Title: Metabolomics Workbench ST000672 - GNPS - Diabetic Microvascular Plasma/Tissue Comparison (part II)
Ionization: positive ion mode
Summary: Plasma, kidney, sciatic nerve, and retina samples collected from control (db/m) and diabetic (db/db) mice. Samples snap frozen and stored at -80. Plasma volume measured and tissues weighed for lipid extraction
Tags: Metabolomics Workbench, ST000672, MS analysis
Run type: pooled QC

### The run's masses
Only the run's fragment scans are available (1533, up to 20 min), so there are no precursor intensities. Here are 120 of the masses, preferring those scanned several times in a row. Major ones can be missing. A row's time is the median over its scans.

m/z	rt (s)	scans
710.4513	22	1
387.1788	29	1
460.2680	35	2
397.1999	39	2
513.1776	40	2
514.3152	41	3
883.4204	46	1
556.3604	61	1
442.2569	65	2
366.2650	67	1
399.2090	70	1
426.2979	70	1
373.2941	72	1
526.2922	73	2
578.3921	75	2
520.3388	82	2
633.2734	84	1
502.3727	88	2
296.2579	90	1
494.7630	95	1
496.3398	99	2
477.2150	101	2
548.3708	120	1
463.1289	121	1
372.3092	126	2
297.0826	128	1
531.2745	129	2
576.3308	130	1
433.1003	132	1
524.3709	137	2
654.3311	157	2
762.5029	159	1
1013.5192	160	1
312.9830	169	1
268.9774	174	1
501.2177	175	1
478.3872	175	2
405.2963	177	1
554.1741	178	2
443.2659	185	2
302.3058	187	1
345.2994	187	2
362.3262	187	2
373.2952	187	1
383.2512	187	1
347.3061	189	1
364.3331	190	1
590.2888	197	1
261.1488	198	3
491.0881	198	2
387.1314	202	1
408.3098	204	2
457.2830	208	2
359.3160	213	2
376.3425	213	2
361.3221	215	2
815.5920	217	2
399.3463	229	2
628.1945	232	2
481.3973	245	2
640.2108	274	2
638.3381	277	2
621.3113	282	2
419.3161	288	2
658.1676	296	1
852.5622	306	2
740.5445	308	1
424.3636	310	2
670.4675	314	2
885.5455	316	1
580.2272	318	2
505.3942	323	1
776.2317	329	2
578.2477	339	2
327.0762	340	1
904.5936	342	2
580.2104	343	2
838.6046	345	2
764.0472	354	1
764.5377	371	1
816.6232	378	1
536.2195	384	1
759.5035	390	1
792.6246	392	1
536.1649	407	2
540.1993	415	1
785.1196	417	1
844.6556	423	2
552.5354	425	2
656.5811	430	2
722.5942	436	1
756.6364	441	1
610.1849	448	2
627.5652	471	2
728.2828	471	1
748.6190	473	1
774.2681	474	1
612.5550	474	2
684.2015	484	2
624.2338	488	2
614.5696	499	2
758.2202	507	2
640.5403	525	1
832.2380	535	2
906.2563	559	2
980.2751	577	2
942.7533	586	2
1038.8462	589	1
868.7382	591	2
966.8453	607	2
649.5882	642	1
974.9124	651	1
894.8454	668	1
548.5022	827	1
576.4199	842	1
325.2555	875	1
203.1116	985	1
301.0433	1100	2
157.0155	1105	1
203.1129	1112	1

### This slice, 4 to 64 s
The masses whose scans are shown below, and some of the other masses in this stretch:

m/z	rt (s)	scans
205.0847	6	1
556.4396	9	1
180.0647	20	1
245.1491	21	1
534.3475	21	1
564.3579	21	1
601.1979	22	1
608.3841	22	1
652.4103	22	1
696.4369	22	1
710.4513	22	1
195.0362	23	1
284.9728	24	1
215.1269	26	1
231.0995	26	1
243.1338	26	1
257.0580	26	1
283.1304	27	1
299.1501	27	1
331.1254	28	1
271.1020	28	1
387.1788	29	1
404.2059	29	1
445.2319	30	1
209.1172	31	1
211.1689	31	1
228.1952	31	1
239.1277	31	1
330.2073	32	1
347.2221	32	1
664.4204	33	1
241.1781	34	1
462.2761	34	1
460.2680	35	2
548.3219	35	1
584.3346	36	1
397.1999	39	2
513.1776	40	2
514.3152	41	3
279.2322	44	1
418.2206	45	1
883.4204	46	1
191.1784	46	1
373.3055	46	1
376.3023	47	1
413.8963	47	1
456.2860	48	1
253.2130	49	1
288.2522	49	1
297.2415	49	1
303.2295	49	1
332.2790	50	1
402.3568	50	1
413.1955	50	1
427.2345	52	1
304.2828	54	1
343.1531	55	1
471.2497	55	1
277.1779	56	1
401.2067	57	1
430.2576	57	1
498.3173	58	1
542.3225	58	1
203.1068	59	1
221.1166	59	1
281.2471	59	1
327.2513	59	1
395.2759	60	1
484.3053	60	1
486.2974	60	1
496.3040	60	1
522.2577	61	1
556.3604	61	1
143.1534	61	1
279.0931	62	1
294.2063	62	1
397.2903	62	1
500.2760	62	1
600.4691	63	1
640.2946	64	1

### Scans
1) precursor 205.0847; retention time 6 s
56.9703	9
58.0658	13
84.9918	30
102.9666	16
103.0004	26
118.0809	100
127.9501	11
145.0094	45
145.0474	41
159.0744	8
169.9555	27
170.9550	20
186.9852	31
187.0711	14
Best ion formula, uncertain: C12H13O3+. This spectrum alone may not be enough to confirm it. Much of the strong signal is not assigned to this ion.

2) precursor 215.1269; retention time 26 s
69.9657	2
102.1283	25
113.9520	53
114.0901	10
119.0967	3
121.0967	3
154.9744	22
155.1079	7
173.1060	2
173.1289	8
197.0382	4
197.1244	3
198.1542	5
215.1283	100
Small ions: 121.0967 C4H13N2O2+. No confident formula. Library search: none.

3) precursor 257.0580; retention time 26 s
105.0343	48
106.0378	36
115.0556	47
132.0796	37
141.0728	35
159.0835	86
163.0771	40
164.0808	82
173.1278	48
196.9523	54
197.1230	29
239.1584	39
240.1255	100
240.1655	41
Small ions: 115.0556 C9H7+. No confident formula. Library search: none.

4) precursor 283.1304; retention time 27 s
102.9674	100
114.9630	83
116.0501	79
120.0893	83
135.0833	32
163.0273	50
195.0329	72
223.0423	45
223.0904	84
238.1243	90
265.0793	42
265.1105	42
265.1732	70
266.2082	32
Small ions: 116.0501 C8H6N+. No confident formula. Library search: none.

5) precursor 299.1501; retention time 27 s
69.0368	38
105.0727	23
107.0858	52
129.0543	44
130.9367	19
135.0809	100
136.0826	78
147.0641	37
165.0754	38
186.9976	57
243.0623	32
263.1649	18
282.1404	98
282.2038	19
Small ions: 107.0858 C8H11+. No confident formula. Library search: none.

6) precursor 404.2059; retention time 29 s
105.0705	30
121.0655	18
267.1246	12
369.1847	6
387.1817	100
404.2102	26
Ion C22H30NO6+, likely [M+NH4]+ of C22H26O6; structure open. (p = 0.98).
Structure candidates for C22H26O6 [M+NH4]+, most likely first:
  Cc1ccc(C2OC3COC(c4ccc(C)cc4)OC3C(C(O)CO)O2)cc1 0.47
  Cc1cccc(C2OC3COC(c4cccc(C)c4)OC3C(C(O)CO)O2)c1 0.06
  Cc1ccccc1C1OC2COC(c3ccccc3C)OC2C(C(O)CO)O1 0.05
  Cc1ccc(C2OCC(C3OC(c4ccc(C)cc4)OC3C(O)CO)O2)cc1 0.04
  other 0.38
Peak formulas, by exact mass:
  105.0705: C8H9+
  121.0655: C8H9O+
  267.1246: C14H19O5+
  387.1817: C22H27O6+ (loss of NH3)
  404.2102: C22H30NO6+ (precursor)

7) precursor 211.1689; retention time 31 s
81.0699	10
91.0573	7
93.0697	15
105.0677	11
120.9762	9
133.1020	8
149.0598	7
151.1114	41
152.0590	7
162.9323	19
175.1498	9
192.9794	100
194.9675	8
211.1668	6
The ion is C13H23O2+.

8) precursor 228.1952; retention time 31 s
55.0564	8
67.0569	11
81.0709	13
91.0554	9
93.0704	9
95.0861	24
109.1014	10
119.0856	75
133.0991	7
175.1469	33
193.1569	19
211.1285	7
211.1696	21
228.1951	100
The ion is C13H26NO2+. (p = 1.00).
Peak formulas, by exact mass:
  81.0709: C6H9+
  91.0554: C7H7+
  93.0704: C7H9+
  95.0861: C7H11+
  109.1014: C8H13+
  119.0856: C9H11+
  211.1696: C13H23O2+ (loss of NH3)
  228.1951: C13H26NO2+ (precursor)

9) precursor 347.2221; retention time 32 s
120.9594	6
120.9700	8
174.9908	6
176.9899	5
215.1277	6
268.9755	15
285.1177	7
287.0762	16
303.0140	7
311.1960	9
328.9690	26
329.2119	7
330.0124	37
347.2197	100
Best ion formula, uncertain: C21H31O4+.

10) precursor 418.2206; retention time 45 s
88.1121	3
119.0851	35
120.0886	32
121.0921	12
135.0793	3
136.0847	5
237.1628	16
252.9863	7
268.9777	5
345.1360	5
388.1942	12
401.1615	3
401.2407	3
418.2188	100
Small ions: 119.0851 C9H11+, 88.1121 C5H14N+. No confident formula. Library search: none.

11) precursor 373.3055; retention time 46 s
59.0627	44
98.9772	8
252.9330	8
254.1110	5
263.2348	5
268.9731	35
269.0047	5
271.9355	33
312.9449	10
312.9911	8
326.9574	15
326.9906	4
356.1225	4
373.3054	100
Best ion formula, uncertain: C20H41N2O4+. Another ion of the same compound would help confirm this.

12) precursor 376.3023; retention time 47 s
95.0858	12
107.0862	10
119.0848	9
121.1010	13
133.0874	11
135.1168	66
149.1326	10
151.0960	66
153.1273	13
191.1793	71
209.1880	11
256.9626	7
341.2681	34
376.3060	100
Best ion formula, uncertain: C20H42NO5+. (p = 0.75).
Peak formulas, by exact mass:
  95.0858: C7H11+
  107.0862: C8H11+
  119.0848: C9H11+
  121.1010: C9H13+
  135.1168: C10H15+
  149.1326: C11H17+
  151.0960: C6H15O4+
  153.1273: C10H17O+
  191.1793: C14H23+
  341.2681: C20H37O4+ (loss of H2O + NH3)
  376.3060: C20H42NO5+ (precursor)

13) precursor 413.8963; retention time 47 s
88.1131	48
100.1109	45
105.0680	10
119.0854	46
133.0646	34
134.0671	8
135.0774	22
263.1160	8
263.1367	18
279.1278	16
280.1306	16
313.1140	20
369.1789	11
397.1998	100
Small ions: 119.0854 C9H11+, 88.1131 C5H14N+. No confident formula. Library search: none.

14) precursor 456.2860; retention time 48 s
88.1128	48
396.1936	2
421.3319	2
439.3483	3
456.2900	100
Small ions: 88.1128 C5H14N+. Formula candidates: C24H43NO5P+ 0.11. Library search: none.

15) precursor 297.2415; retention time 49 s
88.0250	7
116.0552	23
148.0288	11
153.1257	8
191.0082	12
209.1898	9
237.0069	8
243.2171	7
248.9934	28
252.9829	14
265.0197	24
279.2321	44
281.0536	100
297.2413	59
Ion C18H33O3+, likely [M+H]+ of C18H32O3; structure open. Much of the strong signal is not assigned to this ion.

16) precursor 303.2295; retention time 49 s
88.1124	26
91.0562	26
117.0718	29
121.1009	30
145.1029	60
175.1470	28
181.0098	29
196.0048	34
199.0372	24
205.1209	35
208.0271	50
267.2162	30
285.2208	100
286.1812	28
Best ion formula, uncertain: C20H31O2+. This scan alone may not settle the call.

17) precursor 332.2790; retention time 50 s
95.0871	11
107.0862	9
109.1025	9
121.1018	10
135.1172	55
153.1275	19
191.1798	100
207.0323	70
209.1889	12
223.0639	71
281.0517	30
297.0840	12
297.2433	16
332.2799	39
Best ion formula, uncertain: C18H38NO4+. This spectrum alone may not be enough to confirm it. Much of the strong signal is not assigned to this ion.

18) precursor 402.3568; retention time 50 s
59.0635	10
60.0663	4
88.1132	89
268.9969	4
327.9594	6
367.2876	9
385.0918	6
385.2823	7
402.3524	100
Small ions: 88.1132 C5H14N+. Formula candidates: C23H48NO4+ 0.22. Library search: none.

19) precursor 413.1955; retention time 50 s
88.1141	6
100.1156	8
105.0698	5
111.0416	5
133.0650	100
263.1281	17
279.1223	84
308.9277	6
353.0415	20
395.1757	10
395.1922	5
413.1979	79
Ion C24H29O6+, likely [M+H]+ of C24H28O6; structure open. (p = 0.87).
Peak formulas, by exact mass:
  105.0698: C8H9+
  133.0650: C9H9O+
  263.1281: C15H19O4+
  279.1223: C15H19O5+
  413.1979: C24H29O6+ (precursor)

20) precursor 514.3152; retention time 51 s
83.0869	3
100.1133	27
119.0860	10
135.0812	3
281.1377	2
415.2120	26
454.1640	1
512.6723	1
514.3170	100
Formula candidates: C30H44NO6+ 0.57. Under C30H44NO6+: peaks explained: 415.2120 C24H31O6+, 281.1377 C15H21O5+, 135.0812 C9H11O+, 119.0860 C9H11+, 100.1133 C6H14N+. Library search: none.

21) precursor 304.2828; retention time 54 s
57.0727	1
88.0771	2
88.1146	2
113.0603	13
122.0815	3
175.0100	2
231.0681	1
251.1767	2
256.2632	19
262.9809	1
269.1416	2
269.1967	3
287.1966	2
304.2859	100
Formula candidates: C17H38NO3+ 0.18. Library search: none.

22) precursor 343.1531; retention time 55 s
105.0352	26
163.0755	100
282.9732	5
[M+H]+ of C20H22O5; a weak lead is Di(propylene glycol) dibenzoate, CC(COCC(C)OC(=O)c1ccccc1)OC(=O)c1ccccc1 or something close to it. This scan alone may not settle the call. (p = 0.68).
Structure candidates for C20H22O5 [M+H]+, most likely first:
  Di(propylene glycol) dibenzoate, CC(COCC(C)OC(=O)c1ccccc1)OC(=O)c1ccccc1 0.40
  2-(2-benzoyloxypropoxy)propyl benzoate, CC(COC(=O)c1ccccc1)OCC(C)OC(=O)c1ccccc1 0.09
  3-(3-benzoyloxypropoxy)propyl benzoate, O=C(OCCCOCCCOC(=O)c1ccccc1)c1ccccc1 0.07
  other 0.44
Peak formulas, by exact mass:
  163.0755: C10H11O2+

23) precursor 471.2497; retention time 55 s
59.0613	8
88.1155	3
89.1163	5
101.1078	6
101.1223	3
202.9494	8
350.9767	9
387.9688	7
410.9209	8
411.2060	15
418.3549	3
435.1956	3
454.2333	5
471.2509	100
Small ions: 101.1078 C5H13N2+, 59.0613 C2H7N2+. No confident formula. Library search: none.

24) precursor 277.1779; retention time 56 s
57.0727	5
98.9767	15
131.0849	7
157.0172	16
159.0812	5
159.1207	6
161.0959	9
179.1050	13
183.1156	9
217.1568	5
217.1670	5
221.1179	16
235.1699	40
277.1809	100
The ion is C17H25O3+. This scan alone may not settle the call.

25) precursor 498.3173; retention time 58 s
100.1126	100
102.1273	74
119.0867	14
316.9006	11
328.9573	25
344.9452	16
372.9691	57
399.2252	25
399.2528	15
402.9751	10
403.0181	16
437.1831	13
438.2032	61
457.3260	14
Small ions: 119.0867 C9H11+, 102.1273 C6H16N+, 100.1126 C6H14N+. No confident formula. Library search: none.

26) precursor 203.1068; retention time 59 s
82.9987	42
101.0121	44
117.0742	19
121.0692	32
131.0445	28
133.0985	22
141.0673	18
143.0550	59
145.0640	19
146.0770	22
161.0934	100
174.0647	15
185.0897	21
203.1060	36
Best ion formula, uncertain: C13H15O2+. This scan alone may not settle the call. Much of the strong signal is not assigned to this ion.

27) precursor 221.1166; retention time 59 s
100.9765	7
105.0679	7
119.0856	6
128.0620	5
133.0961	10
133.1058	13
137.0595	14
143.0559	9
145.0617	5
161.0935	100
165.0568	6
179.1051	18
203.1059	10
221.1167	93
The ion is C13H17O3+. This scan alone may not settle the call.

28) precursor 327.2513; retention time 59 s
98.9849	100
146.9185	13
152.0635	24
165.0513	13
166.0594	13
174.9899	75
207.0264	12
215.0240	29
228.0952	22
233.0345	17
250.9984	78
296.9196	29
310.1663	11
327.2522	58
No confident formula. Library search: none.

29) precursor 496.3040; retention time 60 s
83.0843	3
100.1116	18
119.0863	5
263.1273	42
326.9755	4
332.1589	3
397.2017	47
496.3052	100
Small ions: 119.0863 C9H11+, 100.1116 C6H14N+. No confident formula. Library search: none.

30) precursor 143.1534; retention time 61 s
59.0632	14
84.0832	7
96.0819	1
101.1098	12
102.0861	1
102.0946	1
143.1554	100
Best ion formula, uncertain: C8H19N2+. This spectrum alone may not be enough to confirm it.

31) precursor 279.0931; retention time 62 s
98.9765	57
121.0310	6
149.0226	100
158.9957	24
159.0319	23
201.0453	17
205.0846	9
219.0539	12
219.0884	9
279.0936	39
Best ion formula, uncertain: C18H16OP+. This spectrum alone may not be enough to confirm it. Much of the strong signal is not assigned to this ion.

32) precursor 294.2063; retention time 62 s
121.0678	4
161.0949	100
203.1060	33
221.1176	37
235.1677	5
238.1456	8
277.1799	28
The ion is C17H28NO3+. This scan alone may not settle the call.

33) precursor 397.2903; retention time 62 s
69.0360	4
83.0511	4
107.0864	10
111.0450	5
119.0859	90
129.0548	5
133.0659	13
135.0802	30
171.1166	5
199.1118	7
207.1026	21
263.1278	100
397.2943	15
Small ions: 119.0859 C9H11+, 107.0864 C8H11+. No confident formula. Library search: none.

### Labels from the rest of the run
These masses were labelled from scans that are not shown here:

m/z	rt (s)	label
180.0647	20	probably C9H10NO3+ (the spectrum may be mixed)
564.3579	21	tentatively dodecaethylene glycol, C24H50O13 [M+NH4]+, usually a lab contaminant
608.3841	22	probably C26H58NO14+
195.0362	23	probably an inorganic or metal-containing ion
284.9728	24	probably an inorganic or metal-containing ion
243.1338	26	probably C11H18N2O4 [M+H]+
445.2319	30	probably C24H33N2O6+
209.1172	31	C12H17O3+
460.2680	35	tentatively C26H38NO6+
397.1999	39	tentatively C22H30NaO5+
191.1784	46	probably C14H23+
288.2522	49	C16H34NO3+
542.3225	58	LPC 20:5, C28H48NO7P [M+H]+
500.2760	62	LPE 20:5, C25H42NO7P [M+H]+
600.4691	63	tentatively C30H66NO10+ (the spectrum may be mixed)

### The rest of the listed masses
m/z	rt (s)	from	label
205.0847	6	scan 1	tentatively C12H13O3+ (the spectrum may be mixed)
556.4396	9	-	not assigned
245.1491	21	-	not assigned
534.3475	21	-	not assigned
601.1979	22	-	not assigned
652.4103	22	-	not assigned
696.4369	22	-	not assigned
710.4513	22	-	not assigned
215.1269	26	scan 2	not assigned
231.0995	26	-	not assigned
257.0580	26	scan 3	not assigned
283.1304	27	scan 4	not assigned
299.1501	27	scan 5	not assigned
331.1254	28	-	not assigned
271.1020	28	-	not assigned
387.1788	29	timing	probably [M+H]+ of the molecule that gives 404.2059 (C22H26O6)
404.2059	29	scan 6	probably C22H26O6 [M+NH4]+
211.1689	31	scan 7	probably C13H23O2+
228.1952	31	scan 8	C13H26NO2+
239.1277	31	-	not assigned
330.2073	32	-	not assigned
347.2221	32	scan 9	tentatively C21H31O4+
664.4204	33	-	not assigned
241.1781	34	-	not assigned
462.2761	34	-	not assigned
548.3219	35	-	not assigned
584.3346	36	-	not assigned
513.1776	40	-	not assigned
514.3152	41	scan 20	not assigned
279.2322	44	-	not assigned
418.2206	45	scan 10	not assigned
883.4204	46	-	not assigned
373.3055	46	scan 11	tentatively C20H41N2O4+
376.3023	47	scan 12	tentatively C20H42NO5+
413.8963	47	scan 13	not assigned
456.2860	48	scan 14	not assigned
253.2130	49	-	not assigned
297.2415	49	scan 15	probably C18H32O3 [M+H]+ (the spectrum may be mixed)
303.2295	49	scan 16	tentatively C20H31O2+
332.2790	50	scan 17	tentatively C18H38NO4+ (the spectrum may be mixed)
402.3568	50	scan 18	not assigned
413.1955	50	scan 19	probably C24H28O6 [M+H]+
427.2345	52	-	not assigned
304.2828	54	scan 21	not assigned
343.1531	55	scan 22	tentatively Di(propylene glycol) dibenzoate or an isomer, C20H22O5 [M+H]+, usually a lab contaminant
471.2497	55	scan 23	not assigned
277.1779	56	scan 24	probably C17H25O3+
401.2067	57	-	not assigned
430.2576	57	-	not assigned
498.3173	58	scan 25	not assigned
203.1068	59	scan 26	tentatively C13H15O2+ (the spectrum may be mixed)
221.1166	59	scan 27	probably C13H17O3+
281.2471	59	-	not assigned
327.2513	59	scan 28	not assigned
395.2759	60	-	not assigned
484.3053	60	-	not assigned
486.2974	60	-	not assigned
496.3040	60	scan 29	not assigned
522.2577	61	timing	probably [M+Na]+ of the molecule that gives 500.2760 (LPE 20:5)
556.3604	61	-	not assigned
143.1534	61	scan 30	tentatively C8H19N2+
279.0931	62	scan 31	tentatively C18H16OP+ (the spectrum may be mixed)
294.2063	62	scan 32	probably C17H28NO3+
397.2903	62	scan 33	not assigned
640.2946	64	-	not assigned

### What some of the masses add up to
- At 29 s, 2 masses probably come from one molecule, C22H26O6: 404.2059 [M+NH4]+ and 387.1788 [M+H]+.
- At 62 s, 2 masses probably come from one molecule, LPE 20:5 (C25H42NO7P): 500.2760 [M+H]+ and 522.2577 [M+Na]+.